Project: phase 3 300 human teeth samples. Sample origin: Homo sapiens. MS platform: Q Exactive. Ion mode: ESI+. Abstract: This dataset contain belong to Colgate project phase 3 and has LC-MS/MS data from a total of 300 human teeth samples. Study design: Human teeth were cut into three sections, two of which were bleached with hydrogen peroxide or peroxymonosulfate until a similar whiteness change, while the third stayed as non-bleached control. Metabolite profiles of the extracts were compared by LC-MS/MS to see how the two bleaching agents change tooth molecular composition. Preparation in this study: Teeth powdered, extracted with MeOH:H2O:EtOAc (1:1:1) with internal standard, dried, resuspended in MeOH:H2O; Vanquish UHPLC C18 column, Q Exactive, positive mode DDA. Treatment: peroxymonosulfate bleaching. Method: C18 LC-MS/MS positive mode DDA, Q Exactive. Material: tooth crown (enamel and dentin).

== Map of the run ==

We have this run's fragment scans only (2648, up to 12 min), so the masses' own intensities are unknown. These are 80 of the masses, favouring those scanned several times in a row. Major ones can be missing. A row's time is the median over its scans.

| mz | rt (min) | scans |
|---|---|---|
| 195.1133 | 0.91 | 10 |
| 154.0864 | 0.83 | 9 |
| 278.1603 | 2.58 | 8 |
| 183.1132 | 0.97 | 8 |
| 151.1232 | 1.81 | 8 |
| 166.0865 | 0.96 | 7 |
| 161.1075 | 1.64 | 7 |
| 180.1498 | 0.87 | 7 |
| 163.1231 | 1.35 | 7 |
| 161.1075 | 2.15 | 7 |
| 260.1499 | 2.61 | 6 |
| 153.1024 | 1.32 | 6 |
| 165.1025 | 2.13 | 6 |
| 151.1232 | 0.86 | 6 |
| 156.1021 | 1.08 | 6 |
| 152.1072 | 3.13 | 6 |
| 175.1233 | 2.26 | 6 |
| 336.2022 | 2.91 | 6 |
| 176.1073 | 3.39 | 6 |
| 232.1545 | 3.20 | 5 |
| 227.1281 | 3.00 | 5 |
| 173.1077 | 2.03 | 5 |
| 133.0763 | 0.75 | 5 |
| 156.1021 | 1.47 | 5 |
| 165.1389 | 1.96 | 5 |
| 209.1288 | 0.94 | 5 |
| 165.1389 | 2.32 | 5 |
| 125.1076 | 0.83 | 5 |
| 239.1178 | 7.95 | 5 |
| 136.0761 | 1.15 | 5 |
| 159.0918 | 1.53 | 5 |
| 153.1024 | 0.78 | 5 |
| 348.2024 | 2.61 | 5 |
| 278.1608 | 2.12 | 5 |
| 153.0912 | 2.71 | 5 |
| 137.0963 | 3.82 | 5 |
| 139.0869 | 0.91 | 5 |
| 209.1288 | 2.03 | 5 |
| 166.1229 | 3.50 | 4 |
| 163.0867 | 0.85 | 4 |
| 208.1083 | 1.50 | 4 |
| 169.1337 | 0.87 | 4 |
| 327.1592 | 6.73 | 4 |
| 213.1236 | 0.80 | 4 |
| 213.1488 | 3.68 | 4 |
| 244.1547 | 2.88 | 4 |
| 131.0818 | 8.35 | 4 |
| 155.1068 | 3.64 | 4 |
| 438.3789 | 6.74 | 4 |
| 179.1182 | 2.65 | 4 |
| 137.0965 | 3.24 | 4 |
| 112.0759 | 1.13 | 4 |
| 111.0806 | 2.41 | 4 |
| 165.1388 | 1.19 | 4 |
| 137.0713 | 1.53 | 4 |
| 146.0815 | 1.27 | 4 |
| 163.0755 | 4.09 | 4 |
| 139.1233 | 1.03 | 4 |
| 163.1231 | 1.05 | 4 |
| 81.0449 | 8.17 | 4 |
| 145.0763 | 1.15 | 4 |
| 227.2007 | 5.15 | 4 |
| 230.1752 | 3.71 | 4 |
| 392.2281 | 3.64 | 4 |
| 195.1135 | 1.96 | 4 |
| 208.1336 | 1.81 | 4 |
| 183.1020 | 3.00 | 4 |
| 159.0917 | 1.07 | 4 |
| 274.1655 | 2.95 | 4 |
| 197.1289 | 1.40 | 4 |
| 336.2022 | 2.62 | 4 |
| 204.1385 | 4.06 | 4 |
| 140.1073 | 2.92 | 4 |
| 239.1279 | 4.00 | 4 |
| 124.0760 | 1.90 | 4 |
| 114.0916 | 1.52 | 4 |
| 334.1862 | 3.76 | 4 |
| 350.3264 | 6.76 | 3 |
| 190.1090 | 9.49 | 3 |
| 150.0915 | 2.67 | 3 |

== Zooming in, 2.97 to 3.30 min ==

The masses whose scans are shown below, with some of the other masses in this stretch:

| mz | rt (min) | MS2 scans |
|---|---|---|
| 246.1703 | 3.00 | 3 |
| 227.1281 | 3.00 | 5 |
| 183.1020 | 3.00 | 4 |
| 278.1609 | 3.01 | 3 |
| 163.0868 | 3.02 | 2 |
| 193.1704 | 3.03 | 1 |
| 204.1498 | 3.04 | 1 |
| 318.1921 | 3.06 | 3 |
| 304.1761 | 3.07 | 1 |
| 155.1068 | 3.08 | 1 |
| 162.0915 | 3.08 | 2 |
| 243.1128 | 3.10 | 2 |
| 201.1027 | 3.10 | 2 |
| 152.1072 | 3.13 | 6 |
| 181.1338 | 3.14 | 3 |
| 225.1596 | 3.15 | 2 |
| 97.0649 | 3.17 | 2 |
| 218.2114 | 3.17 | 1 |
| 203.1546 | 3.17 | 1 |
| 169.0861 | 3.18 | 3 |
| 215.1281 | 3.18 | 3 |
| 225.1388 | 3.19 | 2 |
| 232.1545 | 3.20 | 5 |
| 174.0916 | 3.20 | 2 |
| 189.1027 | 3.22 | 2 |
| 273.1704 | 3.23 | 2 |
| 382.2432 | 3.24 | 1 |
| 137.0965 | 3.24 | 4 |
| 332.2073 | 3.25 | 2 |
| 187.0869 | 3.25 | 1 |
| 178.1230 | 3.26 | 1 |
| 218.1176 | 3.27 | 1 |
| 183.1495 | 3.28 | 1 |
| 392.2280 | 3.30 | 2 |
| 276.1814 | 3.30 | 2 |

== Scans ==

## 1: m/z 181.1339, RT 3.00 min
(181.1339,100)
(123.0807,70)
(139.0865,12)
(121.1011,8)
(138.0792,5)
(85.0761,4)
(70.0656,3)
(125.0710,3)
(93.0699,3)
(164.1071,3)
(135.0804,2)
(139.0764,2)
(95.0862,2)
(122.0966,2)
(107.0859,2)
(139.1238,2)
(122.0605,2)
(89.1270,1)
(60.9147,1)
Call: Composition C10H17N2O+; not identified further. Confidence 1.00.

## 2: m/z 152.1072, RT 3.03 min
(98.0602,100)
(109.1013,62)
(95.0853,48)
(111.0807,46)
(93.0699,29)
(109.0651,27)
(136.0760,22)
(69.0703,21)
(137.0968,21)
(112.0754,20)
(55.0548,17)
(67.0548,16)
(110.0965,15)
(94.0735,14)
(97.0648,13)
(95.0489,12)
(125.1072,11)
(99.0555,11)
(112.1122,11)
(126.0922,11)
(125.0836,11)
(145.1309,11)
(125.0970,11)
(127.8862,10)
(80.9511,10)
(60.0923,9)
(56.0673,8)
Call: Composition C9H14NO+; not identified further. Confidence 0.97.

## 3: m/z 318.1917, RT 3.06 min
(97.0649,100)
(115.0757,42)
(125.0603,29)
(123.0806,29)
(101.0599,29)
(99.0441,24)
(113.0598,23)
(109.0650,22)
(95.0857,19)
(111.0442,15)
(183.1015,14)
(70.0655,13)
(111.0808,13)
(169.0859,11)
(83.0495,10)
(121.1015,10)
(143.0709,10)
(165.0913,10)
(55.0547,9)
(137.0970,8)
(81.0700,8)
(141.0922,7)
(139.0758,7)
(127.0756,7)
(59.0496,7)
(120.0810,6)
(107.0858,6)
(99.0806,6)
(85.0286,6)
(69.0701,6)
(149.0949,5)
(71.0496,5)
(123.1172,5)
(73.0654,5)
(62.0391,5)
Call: Assigned ions: 115.0757 C6H11O2+, 97.0649 C6H9O+. C15H28NO6+; most likely C15H24O6 as [M+NH4]+. No structure assigned. Confidence 0.80.

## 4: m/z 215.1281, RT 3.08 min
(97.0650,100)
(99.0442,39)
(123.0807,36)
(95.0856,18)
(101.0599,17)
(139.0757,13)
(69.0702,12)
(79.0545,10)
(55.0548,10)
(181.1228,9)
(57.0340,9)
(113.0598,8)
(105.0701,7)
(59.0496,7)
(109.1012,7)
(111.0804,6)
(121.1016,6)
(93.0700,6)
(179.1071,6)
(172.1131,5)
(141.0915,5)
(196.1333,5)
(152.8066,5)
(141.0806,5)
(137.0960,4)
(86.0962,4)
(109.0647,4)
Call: C11H19O4+; most likely C11H18O4 as [M+H]+. No structure assigned. Confidence 0.92.

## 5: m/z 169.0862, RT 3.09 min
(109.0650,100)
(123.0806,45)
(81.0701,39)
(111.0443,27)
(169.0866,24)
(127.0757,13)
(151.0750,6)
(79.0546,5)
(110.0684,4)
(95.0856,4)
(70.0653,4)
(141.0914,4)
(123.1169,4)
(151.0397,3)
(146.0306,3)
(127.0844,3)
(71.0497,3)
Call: Composition C9H13O3+; not identified further. Confidence 1.00.

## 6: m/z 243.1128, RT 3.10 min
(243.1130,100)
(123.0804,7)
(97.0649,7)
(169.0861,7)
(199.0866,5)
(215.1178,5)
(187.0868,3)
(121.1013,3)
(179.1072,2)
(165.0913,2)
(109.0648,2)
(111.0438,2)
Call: Losses from the precursor: CO to 215.1178. Tentative composition C14H15N2O2+. Confidence 0.77.

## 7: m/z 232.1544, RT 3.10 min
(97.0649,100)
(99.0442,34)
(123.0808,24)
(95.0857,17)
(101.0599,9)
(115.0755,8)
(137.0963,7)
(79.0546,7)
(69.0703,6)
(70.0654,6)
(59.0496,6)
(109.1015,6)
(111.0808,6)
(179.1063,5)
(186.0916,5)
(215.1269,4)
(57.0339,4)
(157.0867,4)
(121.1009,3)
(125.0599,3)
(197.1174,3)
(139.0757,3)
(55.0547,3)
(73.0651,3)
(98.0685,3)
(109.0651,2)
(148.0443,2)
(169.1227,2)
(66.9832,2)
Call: Comes out with scan 4, and the two masses fit one molecule, C11H18O4, as [M+H]+ there and [M+NH4]+ here. So this ion is probably C11H22NO4+.

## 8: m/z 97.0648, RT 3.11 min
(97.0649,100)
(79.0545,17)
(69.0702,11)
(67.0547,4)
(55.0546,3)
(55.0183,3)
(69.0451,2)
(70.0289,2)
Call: Fragment formulas: 79.0545 C6H7+, 69.0702 C5H9+, 67.0547 C5H7+, 55.0546 C4H7+. Composition C6H9O+; not identified further. Confidence 1.00.

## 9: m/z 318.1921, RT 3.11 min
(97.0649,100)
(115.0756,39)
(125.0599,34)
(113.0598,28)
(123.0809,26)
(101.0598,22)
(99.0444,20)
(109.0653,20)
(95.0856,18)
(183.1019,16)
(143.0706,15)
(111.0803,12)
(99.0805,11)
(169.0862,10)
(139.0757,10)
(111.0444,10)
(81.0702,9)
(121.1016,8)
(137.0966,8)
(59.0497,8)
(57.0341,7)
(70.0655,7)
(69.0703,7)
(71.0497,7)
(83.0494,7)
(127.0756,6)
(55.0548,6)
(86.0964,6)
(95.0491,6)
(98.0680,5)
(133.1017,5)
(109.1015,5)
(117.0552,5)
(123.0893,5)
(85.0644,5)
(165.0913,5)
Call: Assigned product ions: 115.0756 C6H11O2+, 97.0649 C6H9O+. C15H28NO6+; most likely C15H24O6 as [M+NH4]+. No structure assigned. Confidence 0.93.

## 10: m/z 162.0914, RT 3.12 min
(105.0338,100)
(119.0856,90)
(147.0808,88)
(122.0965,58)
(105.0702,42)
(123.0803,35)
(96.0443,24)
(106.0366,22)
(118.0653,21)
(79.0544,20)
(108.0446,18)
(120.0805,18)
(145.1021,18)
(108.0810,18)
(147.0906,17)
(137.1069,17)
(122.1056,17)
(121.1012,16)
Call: Composition C10H12NO+; not identified further. Confidence 1.00.

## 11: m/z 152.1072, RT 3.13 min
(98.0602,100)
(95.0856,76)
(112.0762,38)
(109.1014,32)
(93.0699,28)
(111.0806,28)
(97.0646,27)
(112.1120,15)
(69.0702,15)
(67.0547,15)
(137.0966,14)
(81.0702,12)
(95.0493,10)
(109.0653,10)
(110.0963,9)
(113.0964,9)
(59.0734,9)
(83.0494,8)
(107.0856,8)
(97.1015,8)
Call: Composition C9H14NO+; not identified further. Confidence 0.97.

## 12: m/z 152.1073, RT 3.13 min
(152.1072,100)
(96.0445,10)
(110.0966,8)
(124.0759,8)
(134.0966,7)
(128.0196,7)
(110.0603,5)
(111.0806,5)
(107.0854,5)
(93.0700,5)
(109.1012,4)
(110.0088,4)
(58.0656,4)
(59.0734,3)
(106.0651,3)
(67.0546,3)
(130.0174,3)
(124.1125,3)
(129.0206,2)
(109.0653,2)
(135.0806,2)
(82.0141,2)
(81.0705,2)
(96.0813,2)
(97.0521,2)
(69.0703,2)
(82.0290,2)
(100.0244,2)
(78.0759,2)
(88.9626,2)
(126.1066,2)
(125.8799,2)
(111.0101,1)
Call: Composition C9H14NO+; not identified further. Confidence 0.99.

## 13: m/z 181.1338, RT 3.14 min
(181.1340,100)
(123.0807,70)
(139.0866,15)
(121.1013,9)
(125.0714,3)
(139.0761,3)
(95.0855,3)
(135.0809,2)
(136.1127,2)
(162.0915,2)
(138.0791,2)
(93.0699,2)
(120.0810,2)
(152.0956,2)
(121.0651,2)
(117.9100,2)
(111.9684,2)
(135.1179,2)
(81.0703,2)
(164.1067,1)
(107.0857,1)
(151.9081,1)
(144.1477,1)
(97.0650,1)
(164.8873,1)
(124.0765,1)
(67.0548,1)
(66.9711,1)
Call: Peaks explained: 139.0866 C7H11N2O+, 125.0714 C6H9N2O+, 121.1013 C9H13+. Composition C10H17N2O+; not identified further. Confidence 1.00.

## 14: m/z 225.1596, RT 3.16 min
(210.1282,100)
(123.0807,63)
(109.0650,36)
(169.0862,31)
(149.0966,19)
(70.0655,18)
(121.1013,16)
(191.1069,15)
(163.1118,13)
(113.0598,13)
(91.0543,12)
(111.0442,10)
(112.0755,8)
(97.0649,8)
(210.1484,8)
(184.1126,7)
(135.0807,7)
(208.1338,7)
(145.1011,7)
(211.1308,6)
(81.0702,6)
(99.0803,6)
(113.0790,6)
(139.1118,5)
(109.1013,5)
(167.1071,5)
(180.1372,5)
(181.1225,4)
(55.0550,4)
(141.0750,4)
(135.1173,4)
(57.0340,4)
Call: C12H21N2O2+; most likely C12H20N2O2 as [M+H]+. No structure assigned. Confidence 0.84. Likely class: Carboxylic acids and derivatives. This scan alone may not settle the call.

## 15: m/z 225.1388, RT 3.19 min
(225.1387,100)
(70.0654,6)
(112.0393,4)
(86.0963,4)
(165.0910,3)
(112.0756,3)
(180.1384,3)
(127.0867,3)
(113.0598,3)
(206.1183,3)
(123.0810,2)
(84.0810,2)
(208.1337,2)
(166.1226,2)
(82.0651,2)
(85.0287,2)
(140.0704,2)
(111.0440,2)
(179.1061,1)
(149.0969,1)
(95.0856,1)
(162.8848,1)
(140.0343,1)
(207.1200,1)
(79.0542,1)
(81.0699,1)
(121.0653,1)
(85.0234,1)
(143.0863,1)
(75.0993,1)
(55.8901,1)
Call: Low-mass fragments fit 143.0863 C11H11+, 95.0856 C7H11+, 86.0963 C5H12N+, 81.0699 C6H9+, 79.0542 C6H7+. No confident formula. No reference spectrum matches.

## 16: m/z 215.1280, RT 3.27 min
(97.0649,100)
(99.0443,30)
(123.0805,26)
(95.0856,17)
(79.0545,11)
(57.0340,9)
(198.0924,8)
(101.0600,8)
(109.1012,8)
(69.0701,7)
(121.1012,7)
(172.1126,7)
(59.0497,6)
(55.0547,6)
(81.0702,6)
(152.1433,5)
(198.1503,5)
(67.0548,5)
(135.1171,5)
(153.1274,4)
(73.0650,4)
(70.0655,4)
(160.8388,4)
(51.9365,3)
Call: C11H19O4+; most likely C11H18O4 as [M+H]+. No structure assigned. Confidence 0.72.

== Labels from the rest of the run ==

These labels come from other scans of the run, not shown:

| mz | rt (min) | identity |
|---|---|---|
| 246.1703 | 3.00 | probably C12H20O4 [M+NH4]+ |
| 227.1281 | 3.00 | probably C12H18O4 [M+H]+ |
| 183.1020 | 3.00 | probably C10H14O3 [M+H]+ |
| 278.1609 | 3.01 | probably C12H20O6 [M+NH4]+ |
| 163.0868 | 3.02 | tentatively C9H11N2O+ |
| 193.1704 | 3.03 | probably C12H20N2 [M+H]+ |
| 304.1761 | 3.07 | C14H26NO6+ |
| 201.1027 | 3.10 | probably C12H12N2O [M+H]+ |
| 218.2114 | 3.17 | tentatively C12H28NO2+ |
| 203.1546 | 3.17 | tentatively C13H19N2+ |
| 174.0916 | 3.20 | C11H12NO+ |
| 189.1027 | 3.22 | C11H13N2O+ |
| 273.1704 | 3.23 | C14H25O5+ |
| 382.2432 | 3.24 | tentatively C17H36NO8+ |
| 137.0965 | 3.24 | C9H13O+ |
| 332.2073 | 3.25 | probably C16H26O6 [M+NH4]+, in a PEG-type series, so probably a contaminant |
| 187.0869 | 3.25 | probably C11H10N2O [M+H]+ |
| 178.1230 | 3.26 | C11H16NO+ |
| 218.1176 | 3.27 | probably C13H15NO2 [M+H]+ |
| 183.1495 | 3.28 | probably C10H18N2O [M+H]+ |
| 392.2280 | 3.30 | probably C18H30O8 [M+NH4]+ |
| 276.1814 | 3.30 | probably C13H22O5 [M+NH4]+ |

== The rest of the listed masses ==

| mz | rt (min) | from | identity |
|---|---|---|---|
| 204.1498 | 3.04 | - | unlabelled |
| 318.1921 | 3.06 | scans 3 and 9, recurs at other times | probably C15H24O6 [M+NH4]+ (perhaps background, or a peak's tail) |
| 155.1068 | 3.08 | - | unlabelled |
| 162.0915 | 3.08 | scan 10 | C10H12NO+ |
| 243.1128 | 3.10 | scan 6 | tentatively C14H15N2O2+ |
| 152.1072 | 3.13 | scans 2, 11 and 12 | C9H14NO+ |
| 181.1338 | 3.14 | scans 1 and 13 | C10H17N2O+ |
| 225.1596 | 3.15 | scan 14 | probably C12H20N2O2 [M+H]+ |
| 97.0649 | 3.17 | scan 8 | C6H9O+ |
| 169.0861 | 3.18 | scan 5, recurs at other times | C9H13O3+ (perhaps background, or a peak's tail) |
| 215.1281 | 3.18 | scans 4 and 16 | probably C11H18O4 [M+H]+ |
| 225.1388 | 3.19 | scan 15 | unlabelled |
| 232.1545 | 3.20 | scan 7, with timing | probably [M+NH4]+ of the molecule that gives 215.1281 (C11H18O4) |

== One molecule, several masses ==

- At 3.18 min, 2 masses probably come from one molecule, C11H18O4: 215.1281 [M+H]+ and 232.1545 [M+NH4]+.